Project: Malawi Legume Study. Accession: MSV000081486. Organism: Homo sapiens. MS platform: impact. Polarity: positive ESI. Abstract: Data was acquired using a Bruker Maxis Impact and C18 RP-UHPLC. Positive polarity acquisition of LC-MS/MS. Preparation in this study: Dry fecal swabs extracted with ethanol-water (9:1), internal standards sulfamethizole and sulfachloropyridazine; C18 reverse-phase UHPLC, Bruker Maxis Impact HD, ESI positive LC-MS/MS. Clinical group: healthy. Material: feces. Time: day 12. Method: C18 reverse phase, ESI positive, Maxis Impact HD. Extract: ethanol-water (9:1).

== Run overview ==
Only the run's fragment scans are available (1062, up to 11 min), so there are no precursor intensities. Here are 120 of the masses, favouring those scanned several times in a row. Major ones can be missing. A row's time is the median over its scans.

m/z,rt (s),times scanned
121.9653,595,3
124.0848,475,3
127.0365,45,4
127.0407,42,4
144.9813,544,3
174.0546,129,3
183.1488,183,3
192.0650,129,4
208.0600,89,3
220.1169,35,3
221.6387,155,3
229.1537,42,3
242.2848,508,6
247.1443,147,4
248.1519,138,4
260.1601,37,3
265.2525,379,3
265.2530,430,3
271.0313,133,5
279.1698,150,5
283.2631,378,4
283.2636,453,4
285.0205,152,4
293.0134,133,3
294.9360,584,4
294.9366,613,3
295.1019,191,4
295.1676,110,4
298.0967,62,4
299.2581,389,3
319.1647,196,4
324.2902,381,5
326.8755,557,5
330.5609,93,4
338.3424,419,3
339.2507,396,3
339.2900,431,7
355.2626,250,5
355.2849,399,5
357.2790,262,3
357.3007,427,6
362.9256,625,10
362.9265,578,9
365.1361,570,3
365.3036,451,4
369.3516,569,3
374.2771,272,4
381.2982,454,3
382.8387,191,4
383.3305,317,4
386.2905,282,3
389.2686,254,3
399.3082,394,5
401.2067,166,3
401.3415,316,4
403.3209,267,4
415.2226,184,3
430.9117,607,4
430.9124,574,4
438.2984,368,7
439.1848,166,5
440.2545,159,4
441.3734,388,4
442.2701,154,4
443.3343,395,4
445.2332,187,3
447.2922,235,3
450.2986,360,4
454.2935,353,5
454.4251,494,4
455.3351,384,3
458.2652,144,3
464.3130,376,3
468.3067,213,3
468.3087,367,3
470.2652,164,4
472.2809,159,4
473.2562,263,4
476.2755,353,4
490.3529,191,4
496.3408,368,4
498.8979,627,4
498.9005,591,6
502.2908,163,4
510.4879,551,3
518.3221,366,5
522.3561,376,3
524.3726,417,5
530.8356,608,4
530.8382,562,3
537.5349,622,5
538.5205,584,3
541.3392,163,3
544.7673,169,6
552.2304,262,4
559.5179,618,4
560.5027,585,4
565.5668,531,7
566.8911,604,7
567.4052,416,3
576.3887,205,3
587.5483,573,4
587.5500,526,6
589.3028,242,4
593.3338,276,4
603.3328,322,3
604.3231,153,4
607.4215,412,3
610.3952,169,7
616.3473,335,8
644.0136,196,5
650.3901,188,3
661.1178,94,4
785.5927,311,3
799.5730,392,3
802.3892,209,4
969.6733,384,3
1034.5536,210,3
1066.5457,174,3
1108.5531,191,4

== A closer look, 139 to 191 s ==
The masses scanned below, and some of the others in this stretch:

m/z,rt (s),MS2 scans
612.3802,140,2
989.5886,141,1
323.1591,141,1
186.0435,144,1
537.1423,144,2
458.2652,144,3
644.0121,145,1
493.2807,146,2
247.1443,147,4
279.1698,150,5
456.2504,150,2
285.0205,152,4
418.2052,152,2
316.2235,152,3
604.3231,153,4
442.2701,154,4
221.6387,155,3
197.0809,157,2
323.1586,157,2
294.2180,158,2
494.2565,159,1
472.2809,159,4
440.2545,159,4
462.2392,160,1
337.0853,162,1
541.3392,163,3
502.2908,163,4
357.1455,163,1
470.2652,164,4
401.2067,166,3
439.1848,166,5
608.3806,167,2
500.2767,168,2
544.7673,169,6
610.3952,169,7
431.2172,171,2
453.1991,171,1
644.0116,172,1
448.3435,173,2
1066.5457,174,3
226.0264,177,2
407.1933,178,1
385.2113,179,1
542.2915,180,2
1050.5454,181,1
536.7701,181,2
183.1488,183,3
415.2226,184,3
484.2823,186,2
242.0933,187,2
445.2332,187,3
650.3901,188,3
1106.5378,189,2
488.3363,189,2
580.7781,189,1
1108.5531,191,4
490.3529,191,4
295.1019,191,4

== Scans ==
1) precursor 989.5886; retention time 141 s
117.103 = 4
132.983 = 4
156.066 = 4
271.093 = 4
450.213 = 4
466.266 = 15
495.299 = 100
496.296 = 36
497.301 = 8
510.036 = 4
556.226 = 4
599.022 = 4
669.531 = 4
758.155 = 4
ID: Likely formula C28H38N4O4 ([2M+H]+, ion C56H77N8O8+). This ion alone may not settle the call.
Peak formulas, by exact mass:
  m/z 556.226 C35H30N3O4+
  m/z 496.296 C32H38N3O2+
  m/z 466.266 C22H36N5O6+

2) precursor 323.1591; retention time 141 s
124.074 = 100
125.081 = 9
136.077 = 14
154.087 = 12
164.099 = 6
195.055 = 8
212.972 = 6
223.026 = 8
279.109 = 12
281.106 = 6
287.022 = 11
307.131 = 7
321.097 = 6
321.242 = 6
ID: Best ion formula, uncertain: C16H23N2O5+. A better scan would help confirm this.

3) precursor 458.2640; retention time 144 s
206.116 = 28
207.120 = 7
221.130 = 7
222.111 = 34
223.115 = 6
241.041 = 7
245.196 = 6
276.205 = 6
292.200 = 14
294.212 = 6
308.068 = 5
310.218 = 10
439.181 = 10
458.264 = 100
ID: Ion formula C25H36N3O5+; adduct and structure open. A better scan would help confirm this.

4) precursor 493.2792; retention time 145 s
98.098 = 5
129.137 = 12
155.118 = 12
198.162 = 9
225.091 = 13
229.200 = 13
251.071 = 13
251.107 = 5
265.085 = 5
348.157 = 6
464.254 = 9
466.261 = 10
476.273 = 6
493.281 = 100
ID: Best ion formula, uncertain: C28H37N4O4+. A better scan would help confirm this.

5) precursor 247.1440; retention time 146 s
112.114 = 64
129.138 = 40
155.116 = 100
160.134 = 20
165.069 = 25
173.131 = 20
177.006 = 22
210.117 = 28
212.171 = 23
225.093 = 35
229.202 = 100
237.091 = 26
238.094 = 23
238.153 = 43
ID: Best ion formula, uncertain: C14H19N2O2+. A better scan would help confirm this. Some main peaks are unassigned, so the spectrum may be mixed.

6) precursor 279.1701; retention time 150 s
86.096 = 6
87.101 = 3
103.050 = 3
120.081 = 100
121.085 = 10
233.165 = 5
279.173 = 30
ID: Likely formula C15H22N2O3 ([M+H]+, ion C15H23N2O3+). Class: Carboxylic acids and derivatives. A better scan would help confirm this.
Candidates for C15H22N2O3 [M+H]+, with the chance of each:
  H-Phe-Leu-OH, CC(C)CC(NC(=O)C(N)Cc1ccccc1)C(=O)O, p=0.08
  Phenylalanylisoleucine, CCC(C)C(NC(=O)C(N)Cc1ccccc1)C(=O)O, p=0.04
  none of these, p=0.88
Peak formulas, by exact mass:
  m/z 279.173 C15H23N2O3+ (precursor)
  m/z 233.165 C14H21N2O+ (CH2O2 lost)
  m/z 120.081 C8H10N+ (C7H13NO3 lost)
  m/z 86.096 C5H12N+ (C10H11NO3 lost)

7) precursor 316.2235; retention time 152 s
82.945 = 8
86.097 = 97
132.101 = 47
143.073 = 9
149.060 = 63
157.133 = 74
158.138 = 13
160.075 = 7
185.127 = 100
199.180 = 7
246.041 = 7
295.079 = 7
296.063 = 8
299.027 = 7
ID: Likely formula C15H29N3O4 ([M+H]+, ion C15H30N3O4+). A better scan would help confirm this.
Candidates for C15H29N3O4 [M+H]+, with the chance of each:
  Ala-Leu-Leu, CC(C)CC(NC(=O)C(CC(C)C)NC(=O)C(C)N)C(=O)O, p=0.10
  Ala-Leu-Ile, CCC(C)C(NC(=O)C(CC(C)C)NC(=O)C(C)N)C(=O)O, p=0.04
  Ala-Ile-Ile, CCC(C)C(NC(=O)C(NC(=O)C(C)N)C(C)CC)C(=O)O, p=0.03
  Ala-Ile-Leu, CCC(C)C(NC(=O)C(C)N)C(=O)NC(CC(C)C)C(=O)O, p=0.03
  none of these, p=0.80
Peak formulas, by exact mass:
  m/z 160.075 C10H10NO+
  m/z 157.133 C8H17N2O+ (C7H13NO3 lost)
  m/z 149.060 C9H9O2+
  m/z 132.101 C6H14NO2+ (C9H16N2O2 lost)
  m/z 86.097 C5H12N+

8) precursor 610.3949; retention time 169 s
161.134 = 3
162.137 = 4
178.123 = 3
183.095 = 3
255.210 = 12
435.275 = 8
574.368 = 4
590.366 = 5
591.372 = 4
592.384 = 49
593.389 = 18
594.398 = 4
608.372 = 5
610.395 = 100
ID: Likely formula C33H55NO9 ([M+H]+, ion C33H56NO9+). Class: Steroids and steroid derivatives.
Candidates for C33H55NO9 [M+H]+, with the chance of each:
  CC1C2C(CC3C4CCC5CC(OC6OC(CO)C(O)C(O)C6O)CCC5(C)C4CCC32C)OC12NCC(CO)CC2O (in silico), p=0.18
  none of these, p=0.82
Peak formulas, by exact mass:
  m/z 610.395 C33H56NO9+ (precursor)
  m/z 592.384 C33H54NO8+ (H2O lost)
  m/z 435.275 C25H39O6+ (C8H17NO3 lost)
  m/z 255.210 C19H27+
  m/z 178.123 C11H16NO+

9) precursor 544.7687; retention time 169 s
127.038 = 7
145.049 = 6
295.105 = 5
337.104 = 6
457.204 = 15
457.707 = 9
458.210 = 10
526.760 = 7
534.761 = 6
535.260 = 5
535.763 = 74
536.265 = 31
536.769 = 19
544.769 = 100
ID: Not annotated.

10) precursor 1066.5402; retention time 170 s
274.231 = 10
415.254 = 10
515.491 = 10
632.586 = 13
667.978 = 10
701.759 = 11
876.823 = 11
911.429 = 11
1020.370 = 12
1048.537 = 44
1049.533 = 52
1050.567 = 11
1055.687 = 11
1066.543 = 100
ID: No annotation.

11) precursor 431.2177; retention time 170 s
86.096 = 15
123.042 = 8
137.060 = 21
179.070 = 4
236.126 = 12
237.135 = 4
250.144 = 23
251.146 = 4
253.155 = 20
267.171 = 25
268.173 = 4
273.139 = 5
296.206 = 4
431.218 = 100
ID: Best ion formula, uncertain: C23H31N2O6+.
Peak formulas, by exact mass:
  m/z 431.218 C23H31N2O6+ (precursor)
  m/z 267.171 C14H23N2O3+ (C9H8O3 lost)
  m/z 253.155 C13H21N2O3+ (C10H10O3 lost)
  m/z 250.144 C14H20NO3+ (C9H11NO3 lost)
  m/z 237.135 C13H19NO3+•
  m/z 179.070 C10H11O3+
  m/z 137.060 C8H9O2+
  m/z 86.096 C5H12N+

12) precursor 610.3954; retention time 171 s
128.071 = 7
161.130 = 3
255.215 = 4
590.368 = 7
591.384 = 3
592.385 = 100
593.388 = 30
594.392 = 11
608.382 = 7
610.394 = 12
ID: Best ion formula, uncertain: C33H56NO9+. Class: Steroids and steroid derivatives.
Peak formulas, by exact mass:
  m/z 610.394 C33H56NO9+ (precursor)
  m/z 592.385 C33H54NO8+ (H2O lost)
  m/z 128.071 C6H10NO2+

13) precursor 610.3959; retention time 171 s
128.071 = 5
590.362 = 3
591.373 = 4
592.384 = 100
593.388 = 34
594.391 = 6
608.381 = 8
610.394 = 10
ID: Best ion formula, uncertain: C33H56NO9+. Class: Steroids and steroid derivatives.
Peak formulas, by exact mass:
  m/z 610.394 C33H56NO9+ (precursor)
  m/z 592.384 C33H54NO8+ (H2O lost)
  m/z 128.071 C6H10NO2+

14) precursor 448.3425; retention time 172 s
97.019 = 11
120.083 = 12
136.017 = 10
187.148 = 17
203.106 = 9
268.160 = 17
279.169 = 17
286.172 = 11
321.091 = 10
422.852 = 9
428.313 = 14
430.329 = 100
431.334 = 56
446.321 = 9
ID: Ion formula C27H46NO4+; adduct and structure open.

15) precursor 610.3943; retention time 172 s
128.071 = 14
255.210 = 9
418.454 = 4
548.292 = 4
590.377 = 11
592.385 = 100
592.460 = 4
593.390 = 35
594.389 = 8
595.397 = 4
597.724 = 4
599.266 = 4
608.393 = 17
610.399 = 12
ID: Best ion formula, uncertain: C33H56NO9+. A better scan would help confirm this.
Peak formulas, by exact mass:
  m/z 592.385 C33H54NO8+ (H2O lost)
  m/z 128.071 C6H10NO2+

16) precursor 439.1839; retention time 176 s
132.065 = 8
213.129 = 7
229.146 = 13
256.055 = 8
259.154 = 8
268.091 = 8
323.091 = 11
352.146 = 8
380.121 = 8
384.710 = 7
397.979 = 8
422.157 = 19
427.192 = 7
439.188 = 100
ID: Best ion formula, uncertain: C24H27N2O6+. A better scan would help confirm this.

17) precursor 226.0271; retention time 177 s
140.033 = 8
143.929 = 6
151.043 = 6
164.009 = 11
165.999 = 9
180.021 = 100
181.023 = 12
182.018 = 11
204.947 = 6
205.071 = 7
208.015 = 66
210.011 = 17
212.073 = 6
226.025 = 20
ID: Best ion formula, uncertain: C10H9ClNO3+.
Peak formulas, by exact mass:
  m/z 226.025 C10H9ClNO3+ (precursor)
  m/z 208.015 C10H7ClNO2+ (H2O lost)
  m/z 180.021 C9H7ClNO+ (CH2O2 lost)

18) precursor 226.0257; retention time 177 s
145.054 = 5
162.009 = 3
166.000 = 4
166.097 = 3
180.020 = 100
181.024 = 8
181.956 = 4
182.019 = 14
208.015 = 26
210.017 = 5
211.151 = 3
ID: Likely formula C10H8ClNO3 ([M+H]+, ion C10H9ClNO3+). Class: Indoles and derivatives. A better scan would help confirm this.
Peak formulas, by exact mass:
  m/z 180.020 C9H7ClNO+ (CH2O2 lost)

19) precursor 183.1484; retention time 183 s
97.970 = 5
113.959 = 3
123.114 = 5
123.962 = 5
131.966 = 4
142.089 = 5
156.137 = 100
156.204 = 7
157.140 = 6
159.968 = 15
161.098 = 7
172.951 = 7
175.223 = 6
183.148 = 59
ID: Ion formula C10H19N2O+; adduct and structure open. A better scan would help confirm this. Some main peaks are unassigned, so the spectrum may be mixed.

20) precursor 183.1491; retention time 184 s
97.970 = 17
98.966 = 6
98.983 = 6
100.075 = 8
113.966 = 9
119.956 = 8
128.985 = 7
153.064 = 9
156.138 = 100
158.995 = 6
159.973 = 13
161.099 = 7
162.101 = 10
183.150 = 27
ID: Likely formula C10H18N2O ([M+H]+, ion C10H19N2O+). A better scan would help confirm this.
Peak formulas, by exact mass:
  m/z 183.150 C10H19N2O+ (precursor)
  m/z 156.138 C9H18NO+ (HCN lost)
  m/z 100.075 C5H10NO+ (C5H9N lost)

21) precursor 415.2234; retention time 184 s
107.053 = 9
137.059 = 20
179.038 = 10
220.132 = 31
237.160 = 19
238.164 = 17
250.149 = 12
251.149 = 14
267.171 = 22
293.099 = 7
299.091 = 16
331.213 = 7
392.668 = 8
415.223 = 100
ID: Ion formula C23H31N2O5+; adduct and structure open. A better scan would help confirm this.

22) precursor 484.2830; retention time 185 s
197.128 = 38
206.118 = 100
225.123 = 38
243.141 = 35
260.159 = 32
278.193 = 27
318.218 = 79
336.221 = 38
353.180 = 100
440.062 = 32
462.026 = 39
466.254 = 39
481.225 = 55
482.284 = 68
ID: Best ion formula, uncertain: C27H38N3O5+. A better scan would help confirm this.

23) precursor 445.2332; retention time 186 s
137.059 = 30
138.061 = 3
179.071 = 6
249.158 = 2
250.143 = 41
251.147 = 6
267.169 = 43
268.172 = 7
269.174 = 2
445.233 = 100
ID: [M+H]+ of C24H32N2O6; best candidate, uncertain: JBIR-94, COc1cc(CCC(=O)NCCCCNC(=O)CCc2ccc(O)c(OC)c2)ccc1O. Class: Phenols.
Candidates for C24H32N2O6 [M+H]+, with the chance of each:
  JBIR-94, COc1cc(CCC(=O)NCCCCNC(=O)CCc2ccc(O)c(OC)c2)ccc1O, p=0.67
  none of these, p=0.33
Peak formulas, by exact mass:
  m/z 445.233 C24H33N2O6+ (precursor)
  m/z 267.169 C14H23N2O3+ (C10H10O3 lost)
  m/z 250.143 C14H20NO3+ (C10H13NO3 lost)
  m/z 179.071 C10H11O3+
  m/z 137.059 C8H9O2+

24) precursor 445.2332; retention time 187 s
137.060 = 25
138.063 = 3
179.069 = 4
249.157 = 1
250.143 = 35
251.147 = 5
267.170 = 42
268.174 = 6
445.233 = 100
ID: [M+H]+ of C24H32N2O6; best candidate, uncertain: JBIR-94, COc1cc(CCC(=O)NCCCCNC(=O)CCc2ccc(O)c(OC)c2)ccc1O. Class: Phenols.
Candidates for C24H32N2O6 [M+H]+, with the chance of each:
  JBIR-94, COc1cc(CCC(=O)NCCCCNC(=O)CCc2ccc(O)c(OC)c2)ccc1O, p=0.67
  none of these, p=0.33
Peak formulas, by exact mass:
  m/z 445.233 C24H33N2O6+ (precursor)
  m/z 267.170 C14H23N2O3+ (C10H10O3 lost)
  m/z 250.143 C14H20NO3+ (C10H13NO3 lost)
  m/z 137.060 C8H9O2+

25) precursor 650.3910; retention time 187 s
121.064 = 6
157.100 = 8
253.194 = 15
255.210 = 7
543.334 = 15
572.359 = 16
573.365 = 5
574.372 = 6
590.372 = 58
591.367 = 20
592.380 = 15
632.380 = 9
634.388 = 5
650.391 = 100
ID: Precursor loses H2O to 632.380, C2H4O2 to 590.372.

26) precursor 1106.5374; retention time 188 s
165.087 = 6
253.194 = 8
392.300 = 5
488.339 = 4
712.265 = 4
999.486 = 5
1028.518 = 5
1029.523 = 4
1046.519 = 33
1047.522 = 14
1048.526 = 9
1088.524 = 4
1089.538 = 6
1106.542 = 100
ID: Precursor loses H2O to 1088.524, C2H4O2 to 1046.519.

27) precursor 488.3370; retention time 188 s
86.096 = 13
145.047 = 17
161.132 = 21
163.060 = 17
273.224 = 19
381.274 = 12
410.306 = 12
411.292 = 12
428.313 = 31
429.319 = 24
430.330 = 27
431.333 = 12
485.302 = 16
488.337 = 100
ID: Best ion formula, uncertain: C29H46NO5+.

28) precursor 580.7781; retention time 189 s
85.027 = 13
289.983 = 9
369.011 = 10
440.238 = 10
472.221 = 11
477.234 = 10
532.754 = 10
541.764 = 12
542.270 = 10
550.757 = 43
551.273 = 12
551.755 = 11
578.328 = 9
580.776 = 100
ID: Unassigned.

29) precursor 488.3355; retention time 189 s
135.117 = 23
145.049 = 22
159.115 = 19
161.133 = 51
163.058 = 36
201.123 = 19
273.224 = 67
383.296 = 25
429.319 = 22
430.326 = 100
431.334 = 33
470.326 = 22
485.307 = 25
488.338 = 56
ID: Best ion formula, uncertain: C29H46NO5+. A better scan would help confirm this.

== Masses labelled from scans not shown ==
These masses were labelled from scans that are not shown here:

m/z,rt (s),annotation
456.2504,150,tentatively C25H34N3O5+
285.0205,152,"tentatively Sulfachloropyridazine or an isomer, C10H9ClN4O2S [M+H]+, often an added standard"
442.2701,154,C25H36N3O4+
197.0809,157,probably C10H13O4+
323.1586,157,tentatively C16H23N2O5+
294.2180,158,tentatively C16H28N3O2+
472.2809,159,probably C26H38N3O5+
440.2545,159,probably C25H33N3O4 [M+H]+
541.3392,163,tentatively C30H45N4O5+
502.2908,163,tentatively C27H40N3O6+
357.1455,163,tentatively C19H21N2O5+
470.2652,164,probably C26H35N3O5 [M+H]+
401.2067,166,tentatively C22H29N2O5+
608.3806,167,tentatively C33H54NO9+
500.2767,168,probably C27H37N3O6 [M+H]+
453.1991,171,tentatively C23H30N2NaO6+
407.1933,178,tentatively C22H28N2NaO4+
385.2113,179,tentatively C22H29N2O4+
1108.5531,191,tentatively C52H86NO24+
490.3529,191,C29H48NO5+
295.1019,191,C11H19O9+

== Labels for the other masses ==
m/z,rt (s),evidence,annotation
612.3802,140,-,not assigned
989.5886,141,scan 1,probably C28H38N4O4 [2M+H]+
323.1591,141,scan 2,tentatively C16H23N2O5+
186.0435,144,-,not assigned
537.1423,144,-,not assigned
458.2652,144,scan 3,probably C25H36N3O5+
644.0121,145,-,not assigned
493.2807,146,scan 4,tentatively C28H37N4O4+
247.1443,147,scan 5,tentatively C14H19N2O2+ (the spectrum may be mixed)
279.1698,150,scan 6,probably C15H22N2O3 [M+H]+
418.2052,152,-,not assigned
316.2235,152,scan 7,probably C15H29N3O4 [M+H]+
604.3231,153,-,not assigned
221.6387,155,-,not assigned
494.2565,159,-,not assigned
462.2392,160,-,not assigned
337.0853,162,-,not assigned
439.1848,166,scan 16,tentatively C24H27N2O6+
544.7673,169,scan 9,not assigned
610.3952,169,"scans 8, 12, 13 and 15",probably C33H55NO9 [M+H]+
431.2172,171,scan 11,tentatively C23H31N2O6+
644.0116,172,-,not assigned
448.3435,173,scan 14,probably C27H46NO4+
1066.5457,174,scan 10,not assigned
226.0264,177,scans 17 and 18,probably C10H8ClNO3 [M+H]+
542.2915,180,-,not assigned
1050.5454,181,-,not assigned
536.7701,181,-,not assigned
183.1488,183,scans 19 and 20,probably C10H18N2O [M+H]+
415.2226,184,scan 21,probably C23H31N2O5+
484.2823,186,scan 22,tentatively C27H38N3O5+
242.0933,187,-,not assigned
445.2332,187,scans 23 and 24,"tentatively JBIR-94, C24H32N2O6 [M+H]+"
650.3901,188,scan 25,not assigned
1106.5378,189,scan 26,not assigned
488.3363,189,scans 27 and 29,tentatively C29H46NO5+
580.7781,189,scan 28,not assigned